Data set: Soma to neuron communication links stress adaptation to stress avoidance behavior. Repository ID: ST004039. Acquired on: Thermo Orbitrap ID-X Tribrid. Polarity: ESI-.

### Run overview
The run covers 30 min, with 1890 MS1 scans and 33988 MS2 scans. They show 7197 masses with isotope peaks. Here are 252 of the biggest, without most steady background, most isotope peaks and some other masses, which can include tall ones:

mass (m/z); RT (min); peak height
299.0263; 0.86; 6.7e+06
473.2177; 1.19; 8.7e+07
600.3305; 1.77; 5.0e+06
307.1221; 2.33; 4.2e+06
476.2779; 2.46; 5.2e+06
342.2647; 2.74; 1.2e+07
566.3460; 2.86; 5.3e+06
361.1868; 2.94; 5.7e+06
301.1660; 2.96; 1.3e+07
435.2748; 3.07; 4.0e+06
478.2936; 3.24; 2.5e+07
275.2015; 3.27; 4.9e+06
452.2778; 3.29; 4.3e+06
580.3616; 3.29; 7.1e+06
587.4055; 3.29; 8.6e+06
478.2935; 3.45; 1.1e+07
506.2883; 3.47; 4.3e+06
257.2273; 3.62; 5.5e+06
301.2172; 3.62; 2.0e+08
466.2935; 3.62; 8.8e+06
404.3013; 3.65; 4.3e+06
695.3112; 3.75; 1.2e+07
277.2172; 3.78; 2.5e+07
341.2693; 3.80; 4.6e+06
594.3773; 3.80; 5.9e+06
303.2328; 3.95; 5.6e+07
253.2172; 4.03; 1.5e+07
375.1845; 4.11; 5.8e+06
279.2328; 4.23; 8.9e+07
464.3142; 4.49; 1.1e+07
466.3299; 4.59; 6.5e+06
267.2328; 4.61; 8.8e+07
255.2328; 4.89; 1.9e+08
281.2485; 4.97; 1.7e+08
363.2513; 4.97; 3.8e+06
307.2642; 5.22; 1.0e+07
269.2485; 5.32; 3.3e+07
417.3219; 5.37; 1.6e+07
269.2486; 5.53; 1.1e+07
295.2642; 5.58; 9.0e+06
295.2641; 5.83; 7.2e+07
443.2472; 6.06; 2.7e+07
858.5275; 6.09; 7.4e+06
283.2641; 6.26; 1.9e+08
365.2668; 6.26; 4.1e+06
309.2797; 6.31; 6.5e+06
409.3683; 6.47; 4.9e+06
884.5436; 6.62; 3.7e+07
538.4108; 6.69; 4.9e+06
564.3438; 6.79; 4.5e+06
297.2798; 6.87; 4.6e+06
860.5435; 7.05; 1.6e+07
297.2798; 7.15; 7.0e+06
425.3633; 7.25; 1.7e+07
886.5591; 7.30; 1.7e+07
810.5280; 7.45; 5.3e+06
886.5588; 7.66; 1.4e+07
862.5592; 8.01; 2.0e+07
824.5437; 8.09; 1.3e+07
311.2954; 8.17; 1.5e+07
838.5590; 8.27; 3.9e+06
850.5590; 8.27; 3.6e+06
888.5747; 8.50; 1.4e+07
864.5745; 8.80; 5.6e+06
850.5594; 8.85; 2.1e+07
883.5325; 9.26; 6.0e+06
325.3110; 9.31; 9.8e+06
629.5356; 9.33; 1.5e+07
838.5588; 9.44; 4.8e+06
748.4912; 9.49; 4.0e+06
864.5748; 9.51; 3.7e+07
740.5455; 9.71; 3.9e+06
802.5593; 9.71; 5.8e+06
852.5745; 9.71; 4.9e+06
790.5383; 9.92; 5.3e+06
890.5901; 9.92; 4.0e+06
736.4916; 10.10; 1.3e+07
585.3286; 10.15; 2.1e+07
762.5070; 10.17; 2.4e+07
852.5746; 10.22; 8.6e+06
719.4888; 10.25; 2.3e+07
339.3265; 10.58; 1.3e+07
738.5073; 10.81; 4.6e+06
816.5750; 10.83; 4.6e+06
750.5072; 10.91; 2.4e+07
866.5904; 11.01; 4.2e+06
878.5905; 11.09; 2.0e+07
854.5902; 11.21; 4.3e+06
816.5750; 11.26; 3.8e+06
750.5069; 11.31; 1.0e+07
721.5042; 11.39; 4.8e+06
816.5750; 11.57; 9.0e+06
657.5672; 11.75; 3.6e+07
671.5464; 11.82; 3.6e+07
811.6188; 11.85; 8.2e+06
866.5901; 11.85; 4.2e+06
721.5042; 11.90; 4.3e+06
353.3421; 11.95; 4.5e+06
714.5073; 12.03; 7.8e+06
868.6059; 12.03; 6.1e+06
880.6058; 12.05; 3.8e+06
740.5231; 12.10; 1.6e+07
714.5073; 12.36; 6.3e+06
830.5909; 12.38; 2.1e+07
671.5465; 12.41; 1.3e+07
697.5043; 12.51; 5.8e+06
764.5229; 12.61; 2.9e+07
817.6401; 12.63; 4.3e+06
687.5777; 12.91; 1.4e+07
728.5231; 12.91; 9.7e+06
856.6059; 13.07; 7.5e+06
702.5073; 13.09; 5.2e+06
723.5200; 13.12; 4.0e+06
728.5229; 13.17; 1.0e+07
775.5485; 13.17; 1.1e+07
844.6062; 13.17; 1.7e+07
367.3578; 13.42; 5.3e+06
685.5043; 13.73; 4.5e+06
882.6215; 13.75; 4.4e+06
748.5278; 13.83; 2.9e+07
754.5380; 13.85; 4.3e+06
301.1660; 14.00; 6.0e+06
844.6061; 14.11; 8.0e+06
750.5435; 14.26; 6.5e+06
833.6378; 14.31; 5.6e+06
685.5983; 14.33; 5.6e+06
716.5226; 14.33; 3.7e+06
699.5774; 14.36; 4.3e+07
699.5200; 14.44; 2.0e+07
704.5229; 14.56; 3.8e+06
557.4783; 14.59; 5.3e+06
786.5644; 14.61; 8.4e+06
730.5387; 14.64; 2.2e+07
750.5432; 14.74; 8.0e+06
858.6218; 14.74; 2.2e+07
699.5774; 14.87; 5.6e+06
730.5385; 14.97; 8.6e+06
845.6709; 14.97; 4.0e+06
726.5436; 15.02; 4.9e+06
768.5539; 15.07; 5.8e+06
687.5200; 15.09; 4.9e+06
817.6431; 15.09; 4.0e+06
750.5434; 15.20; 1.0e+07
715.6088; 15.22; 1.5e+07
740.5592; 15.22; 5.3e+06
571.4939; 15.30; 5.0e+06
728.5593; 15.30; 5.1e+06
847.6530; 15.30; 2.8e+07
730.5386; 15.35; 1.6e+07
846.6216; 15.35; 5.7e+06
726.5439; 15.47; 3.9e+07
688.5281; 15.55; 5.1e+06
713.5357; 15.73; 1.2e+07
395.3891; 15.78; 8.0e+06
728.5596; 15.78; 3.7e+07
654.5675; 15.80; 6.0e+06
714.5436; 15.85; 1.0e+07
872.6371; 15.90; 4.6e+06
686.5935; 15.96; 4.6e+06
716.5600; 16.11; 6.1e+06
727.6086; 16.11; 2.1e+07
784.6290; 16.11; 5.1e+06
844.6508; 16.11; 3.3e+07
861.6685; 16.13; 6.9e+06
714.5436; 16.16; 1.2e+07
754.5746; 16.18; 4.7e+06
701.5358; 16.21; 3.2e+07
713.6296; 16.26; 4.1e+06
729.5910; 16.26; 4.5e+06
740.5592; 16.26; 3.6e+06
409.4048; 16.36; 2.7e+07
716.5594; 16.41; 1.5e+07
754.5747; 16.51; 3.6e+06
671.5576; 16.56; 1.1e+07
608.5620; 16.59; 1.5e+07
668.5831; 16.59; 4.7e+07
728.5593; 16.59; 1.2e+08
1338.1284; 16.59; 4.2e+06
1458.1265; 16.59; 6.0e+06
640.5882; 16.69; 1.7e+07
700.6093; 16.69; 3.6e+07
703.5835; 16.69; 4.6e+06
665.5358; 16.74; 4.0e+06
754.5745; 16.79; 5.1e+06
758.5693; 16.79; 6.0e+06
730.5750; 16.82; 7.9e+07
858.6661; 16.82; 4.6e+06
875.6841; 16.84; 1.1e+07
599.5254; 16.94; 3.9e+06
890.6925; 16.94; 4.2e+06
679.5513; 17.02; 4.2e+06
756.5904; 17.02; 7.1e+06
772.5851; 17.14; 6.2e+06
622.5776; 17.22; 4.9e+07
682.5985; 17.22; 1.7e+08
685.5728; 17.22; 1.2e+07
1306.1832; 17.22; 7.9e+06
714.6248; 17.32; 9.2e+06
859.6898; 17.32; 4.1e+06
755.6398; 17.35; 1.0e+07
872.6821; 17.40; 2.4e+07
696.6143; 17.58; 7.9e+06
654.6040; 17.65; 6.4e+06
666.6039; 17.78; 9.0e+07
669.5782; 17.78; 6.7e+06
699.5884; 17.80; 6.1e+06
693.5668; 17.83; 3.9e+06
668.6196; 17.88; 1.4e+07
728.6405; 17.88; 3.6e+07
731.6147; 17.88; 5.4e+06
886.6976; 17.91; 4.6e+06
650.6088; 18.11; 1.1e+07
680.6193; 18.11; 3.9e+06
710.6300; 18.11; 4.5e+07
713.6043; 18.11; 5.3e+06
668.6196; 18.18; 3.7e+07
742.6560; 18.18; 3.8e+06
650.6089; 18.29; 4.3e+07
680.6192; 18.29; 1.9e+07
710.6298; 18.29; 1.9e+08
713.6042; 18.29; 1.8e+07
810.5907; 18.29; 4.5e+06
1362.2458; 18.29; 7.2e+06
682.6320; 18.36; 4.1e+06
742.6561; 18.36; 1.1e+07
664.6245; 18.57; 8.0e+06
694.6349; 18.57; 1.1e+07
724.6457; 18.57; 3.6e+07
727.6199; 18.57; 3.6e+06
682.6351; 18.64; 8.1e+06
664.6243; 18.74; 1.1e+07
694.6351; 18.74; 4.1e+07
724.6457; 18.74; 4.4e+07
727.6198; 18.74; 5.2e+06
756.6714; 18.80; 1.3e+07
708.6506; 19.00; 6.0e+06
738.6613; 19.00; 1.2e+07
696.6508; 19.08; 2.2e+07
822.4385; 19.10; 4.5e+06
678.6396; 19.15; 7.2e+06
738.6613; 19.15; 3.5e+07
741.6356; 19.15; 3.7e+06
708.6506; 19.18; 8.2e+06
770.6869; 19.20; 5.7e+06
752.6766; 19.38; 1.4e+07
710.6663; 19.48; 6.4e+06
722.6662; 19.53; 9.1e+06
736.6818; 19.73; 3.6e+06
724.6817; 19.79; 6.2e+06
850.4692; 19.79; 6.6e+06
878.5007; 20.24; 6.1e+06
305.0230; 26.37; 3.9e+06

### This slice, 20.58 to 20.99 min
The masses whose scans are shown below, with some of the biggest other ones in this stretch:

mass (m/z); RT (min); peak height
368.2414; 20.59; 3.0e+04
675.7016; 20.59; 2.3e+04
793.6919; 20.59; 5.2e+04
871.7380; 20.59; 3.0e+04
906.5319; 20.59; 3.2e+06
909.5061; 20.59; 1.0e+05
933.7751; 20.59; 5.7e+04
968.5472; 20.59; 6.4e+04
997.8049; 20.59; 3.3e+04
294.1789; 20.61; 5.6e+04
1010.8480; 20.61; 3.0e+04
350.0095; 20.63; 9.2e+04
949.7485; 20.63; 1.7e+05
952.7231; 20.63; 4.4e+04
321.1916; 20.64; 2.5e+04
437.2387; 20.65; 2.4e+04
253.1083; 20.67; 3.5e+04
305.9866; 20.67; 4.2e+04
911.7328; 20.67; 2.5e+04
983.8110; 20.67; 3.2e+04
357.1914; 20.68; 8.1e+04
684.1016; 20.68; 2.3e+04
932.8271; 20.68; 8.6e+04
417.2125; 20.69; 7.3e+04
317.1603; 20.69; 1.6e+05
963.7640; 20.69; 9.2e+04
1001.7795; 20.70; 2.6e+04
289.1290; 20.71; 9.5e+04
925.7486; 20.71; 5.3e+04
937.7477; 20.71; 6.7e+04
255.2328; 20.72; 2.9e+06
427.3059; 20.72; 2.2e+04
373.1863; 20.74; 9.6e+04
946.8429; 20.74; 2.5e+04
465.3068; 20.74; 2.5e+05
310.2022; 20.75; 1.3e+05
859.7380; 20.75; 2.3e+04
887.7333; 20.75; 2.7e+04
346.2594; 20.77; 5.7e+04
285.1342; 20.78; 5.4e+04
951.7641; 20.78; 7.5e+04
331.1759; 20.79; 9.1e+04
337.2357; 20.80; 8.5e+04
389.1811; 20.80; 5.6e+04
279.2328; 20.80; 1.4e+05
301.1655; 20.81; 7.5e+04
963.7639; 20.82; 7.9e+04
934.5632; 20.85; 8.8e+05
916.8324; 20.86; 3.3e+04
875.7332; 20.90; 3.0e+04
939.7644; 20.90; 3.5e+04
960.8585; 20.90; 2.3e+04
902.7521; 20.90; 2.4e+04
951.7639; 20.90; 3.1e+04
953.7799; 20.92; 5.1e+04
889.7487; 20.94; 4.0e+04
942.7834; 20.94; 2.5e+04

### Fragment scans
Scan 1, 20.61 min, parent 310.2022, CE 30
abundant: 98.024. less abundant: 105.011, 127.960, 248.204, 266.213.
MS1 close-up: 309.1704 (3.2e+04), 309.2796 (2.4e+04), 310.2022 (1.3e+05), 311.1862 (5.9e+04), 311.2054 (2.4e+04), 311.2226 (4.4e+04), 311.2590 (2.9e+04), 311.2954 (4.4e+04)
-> The ion is C17H28NO4-. Confidence 0.92.
Structure candidates for C17H29NO4 [M-H]-, most likely first:
6% CCCCCCCCCCCC(C(=O)O)N1C(=O)CCC1=O (in silico)
4% (2,5-dioxopyrrolidin-1-yl) tridecanoate, CCCCCCCCCCCCC(=O)ON1C(=O)CCC1=O
90% not listed
Peak formulas, by exact mass:
266.213 = C16H28NO2- (loss of CO2)
98.024 = C4H4NO2-

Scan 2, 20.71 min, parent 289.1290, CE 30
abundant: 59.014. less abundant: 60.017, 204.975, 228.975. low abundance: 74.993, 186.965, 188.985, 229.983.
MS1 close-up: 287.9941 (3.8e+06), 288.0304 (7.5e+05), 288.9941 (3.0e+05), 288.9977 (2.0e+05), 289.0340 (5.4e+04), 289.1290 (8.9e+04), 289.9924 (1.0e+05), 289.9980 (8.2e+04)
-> The ion is C13H21O7-. Another ion of the same compound would help confirm this. Confidence 0.95.
Peak formulas, by exact mass:
59.014 = C2H3O2-

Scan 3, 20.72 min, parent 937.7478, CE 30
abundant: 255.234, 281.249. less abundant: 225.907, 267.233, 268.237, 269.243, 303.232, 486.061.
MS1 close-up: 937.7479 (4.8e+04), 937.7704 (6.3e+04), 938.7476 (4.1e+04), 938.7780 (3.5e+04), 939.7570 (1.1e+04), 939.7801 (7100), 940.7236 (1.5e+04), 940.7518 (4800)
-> Tentative composition C59H101O8-. Confidence 0.69. The spectrum may be mixed.
Peak formulas, by exact mass:
303.232 = C20H31O2-
281.249 = C18H33O2-
267.233 = C17H31O2-
255.234 = C16H31O2-

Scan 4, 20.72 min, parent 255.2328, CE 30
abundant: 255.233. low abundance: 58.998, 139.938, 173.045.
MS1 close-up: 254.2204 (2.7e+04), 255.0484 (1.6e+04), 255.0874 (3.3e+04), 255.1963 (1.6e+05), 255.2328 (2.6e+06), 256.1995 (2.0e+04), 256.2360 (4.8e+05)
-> Tentative composition C16H31O2-. A better scan would help confirm this.

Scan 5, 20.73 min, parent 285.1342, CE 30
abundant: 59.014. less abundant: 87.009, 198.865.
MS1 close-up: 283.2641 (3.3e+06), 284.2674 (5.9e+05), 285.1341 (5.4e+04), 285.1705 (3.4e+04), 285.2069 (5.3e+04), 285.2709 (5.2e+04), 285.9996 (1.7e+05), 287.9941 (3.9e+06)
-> The ion is C14H21O6-. Confidence 0.92.
Peak formulas, by exact mass:
87.009 = C3H3O3-
59.014 = C2H3O2-

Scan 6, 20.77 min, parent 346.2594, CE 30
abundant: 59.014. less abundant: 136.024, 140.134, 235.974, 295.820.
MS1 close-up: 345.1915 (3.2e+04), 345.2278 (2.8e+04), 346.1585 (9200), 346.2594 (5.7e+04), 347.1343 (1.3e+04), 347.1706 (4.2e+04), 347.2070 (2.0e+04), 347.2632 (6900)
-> The ion is C18H36NO5-. Confidence 0.94.
Peak formulas, by exact mass:
59.014 = C2H3O2-

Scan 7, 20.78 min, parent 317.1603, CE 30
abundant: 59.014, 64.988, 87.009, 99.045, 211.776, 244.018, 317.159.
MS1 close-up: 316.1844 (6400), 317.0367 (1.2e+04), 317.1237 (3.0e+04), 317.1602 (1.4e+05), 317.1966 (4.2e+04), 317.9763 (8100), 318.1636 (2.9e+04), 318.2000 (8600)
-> The ion is C15H25O7-. Confidence 0.95.
Peak formulas, by exact mass:
317.159 = C15H25O7- precursor
99.045 = C5H7O2-
87.009 = C3H3O3-
59.014 = C2H3O2-

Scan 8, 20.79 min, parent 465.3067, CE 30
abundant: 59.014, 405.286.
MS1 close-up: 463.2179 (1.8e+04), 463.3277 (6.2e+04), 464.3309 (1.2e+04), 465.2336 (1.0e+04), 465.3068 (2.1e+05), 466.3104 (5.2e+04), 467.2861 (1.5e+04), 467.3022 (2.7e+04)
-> The ion is best explained as C23H45O9-.
Peak formulas, by exact mass:
405.286 = C21H41O7- (loss of C2H4O2)
59.014 = C2H3O2-

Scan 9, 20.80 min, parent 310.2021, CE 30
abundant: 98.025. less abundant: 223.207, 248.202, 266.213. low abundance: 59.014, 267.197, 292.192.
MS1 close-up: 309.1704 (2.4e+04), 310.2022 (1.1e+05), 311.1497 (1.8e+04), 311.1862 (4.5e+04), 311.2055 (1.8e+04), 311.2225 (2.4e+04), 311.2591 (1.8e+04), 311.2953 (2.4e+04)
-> Ion C17H28NO4-, likely [M-H]- of C17H29NO4; structure open. Confidence 0.85.
Peak formulas, by exact mass:
292.192 = C17H26NO3- (loss of H2O)
266.213 = C16H28NO2- (loss of CO2)
248.202 = C16H26NO- (loss of CH2O3)
223.207 = C15H27O- (loss of C2HNO3)
98.025 = C4H4NO2-

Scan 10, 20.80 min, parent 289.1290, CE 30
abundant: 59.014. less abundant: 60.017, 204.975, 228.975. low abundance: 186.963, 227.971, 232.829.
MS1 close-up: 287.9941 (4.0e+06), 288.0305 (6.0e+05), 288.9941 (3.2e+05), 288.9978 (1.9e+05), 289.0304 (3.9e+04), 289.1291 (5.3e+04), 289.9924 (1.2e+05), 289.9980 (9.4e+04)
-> The ion is C13H21O7-. Another ion of the same compound would help confirm this. Confidence 0.95.
Peak formulas, by exact mass:
59.014 = C2H3O2-

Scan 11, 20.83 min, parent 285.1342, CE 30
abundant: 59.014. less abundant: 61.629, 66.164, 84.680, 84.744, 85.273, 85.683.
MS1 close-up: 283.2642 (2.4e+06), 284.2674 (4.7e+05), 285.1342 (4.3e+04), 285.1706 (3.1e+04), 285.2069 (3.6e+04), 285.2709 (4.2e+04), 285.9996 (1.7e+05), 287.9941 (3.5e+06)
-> The ion is C14H21O6-. A better scan would help confirm this. Confidence 0.97. The spectrum may be mixed.
Peak formulas, by exact mass:
59.014 = C2H3O2-

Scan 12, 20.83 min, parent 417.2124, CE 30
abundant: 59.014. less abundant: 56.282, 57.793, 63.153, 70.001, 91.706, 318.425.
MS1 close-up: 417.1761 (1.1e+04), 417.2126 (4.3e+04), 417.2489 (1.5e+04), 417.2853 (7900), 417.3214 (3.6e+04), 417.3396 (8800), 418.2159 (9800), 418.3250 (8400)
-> Tentative composition C20H33O9-. A better scan would help confirm this. Some main peaks are unassigned, so the spectrum may be mixed. The spectrum may be mixed.

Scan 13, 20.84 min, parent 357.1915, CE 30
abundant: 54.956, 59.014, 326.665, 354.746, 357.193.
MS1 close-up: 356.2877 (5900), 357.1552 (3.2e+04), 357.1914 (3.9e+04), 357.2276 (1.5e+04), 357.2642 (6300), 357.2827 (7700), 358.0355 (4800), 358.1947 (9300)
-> Tentative composition C18H29O7-. A better scan would help confirm this. Some main peaks are unassigned, so the spectrum may be mixed. The spectrum may be mixed.

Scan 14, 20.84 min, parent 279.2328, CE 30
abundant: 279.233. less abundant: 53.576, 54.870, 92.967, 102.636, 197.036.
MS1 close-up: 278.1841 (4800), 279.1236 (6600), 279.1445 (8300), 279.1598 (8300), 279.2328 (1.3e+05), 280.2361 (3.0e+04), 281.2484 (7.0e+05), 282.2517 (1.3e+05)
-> The ion is C18H31O2-. A better scan would help confirm this.

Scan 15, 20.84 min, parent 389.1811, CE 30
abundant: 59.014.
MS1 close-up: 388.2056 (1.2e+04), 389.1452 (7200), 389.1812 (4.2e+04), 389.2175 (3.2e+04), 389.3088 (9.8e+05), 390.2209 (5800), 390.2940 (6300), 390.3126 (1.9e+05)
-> The ion is C18H29O9-. Confidence 0.96.
Peak formulas, by exact mass:
59.014 = C2H3O2-

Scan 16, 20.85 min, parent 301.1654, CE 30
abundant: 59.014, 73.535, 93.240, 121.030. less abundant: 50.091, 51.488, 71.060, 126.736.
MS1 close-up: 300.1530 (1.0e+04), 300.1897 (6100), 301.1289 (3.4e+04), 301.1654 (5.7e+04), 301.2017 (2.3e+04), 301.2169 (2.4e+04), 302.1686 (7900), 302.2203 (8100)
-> The ion is C15H25O6-. Confidence 0.94. The spectrum may be mixed.
Peak formulas, by exact mass:
121.030 = C7H5O2-
59.014 = C2H3O2-

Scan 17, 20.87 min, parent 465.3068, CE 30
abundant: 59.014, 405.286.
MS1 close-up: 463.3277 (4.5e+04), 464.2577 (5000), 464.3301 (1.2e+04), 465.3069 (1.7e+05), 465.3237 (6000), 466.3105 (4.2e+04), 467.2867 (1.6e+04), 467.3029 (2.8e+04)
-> The ion is best explained as C23H45O9-.
Peak formulas, by exact mass:
405.286 = C21H41O7- (loss of C2H4O2)
59.014 = C2H3O2-

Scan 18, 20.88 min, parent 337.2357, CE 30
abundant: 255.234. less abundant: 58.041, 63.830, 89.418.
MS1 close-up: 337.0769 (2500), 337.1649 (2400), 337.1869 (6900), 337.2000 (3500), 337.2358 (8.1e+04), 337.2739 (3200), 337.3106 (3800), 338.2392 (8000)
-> Ion C18H34NaO4-, likely [M-H+HCOONa]- of C17H34O2; structure open. Another ion of the same compound would help confirm this. Confidence 0.88.
Peak formulas, by exact mass:
255.234 = C16H31O2- (loss of C2H3NaO2)

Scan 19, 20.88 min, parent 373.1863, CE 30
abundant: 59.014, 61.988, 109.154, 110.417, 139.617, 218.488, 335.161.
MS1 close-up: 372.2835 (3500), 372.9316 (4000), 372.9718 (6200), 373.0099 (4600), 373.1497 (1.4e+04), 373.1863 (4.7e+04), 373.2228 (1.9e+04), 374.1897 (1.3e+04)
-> Tentative composition C18H29O8-. A better scan would help confirm this. Some main peaks are unassigned, so the spectrum may be mixed. The spectrum may be mixed.

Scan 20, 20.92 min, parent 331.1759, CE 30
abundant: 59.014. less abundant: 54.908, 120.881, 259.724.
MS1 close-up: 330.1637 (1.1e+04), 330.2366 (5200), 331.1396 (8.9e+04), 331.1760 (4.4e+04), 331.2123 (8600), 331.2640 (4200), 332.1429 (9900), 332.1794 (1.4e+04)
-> Tentative composition C16H27O7-. Confidence 0.87. The spectrum may be mixed.
Peak formulas, by exact mass:
59.014 = C2H3O2-

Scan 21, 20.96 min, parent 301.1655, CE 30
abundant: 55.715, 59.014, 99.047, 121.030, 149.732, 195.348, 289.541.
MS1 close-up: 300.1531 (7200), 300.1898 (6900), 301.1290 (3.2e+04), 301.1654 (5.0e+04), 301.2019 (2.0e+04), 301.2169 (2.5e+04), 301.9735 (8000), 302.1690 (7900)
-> The ion is C15H25O6-. Some main peaks are unassigned, so the spectrum may be mixed. The spectrum may be mixed.

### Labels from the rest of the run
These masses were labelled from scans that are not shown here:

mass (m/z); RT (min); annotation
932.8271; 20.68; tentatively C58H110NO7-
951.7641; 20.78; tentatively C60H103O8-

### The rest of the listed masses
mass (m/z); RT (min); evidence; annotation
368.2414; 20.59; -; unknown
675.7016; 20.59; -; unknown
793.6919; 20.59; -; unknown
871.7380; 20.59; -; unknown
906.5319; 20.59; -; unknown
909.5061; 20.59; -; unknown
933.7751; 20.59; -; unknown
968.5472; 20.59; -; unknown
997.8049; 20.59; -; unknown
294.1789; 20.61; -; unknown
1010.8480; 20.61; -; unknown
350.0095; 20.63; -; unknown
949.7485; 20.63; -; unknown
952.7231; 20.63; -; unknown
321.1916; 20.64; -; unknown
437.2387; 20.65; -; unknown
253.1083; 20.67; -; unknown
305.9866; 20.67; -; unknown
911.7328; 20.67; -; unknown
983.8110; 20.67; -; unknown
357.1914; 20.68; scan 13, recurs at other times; tentatively C18H29O7- (the spectrum may be mixed) (perhaps background, or a peak's tail)
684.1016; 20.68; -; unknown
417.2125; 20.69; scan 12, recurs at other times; tentatively C20H33O9- (the spectrum may be mixed) (perhaps background, or a peak's tail)
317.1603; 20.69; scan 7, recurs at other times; C15H25O7- (perhaps background, or a peak's tail)
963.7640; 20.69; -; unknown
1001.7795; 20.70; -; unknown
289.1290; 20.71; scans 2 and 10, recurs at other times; probably C13H21O7- (perhaps background, or a peak's tail)
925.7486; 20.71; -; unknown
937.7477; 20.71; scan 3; tentatively C59H101O8- (the spectrum may be mixed)
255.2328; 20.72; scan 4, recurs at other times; tentatively C16H31O2- (perhaps background, or a peak's tail)
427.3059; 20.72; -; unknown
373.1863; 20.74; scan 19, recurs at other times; tentatively C18H29O8- (the spectrum may be mixed) (perhaps background, or a peak's tail)
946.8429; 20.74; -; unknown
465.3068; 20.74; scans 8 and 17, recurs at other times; C23H45O9- (perhaps background, or a peak's tail)
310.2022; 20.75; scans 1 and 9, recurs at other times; probably C17H29NO4 [M-H]- (perhaps background, or a peak's tail)
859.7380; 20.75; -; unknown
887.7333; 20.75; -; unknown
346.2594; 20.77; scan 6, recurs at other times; C18H36NO5- (perhaps background, or a peak's tail)
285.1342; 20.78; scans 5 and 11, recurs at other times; C14H21O6- (perhaps background, or a peak's tail)
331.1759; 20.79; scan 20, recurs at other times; tentatively C16H27O7- (the spectrum may be mixed) (perhaps background, or a peak's tail)
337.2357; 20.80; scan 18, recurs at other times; probably C17H34O2 [M-H+HCOONa]- (perhaps background, or a peak's tail)
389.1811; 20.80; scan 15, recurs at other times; C18H29O9- (perhaps background, or a peak's tail)
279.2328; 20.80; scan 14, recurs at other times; probably C18H31O2- (perhaps background, or a peak's tail)
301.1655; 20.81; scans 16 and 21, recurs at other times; C15H25O6- (the spectrum may be mixed) (perhaps background, or a peak's tail)
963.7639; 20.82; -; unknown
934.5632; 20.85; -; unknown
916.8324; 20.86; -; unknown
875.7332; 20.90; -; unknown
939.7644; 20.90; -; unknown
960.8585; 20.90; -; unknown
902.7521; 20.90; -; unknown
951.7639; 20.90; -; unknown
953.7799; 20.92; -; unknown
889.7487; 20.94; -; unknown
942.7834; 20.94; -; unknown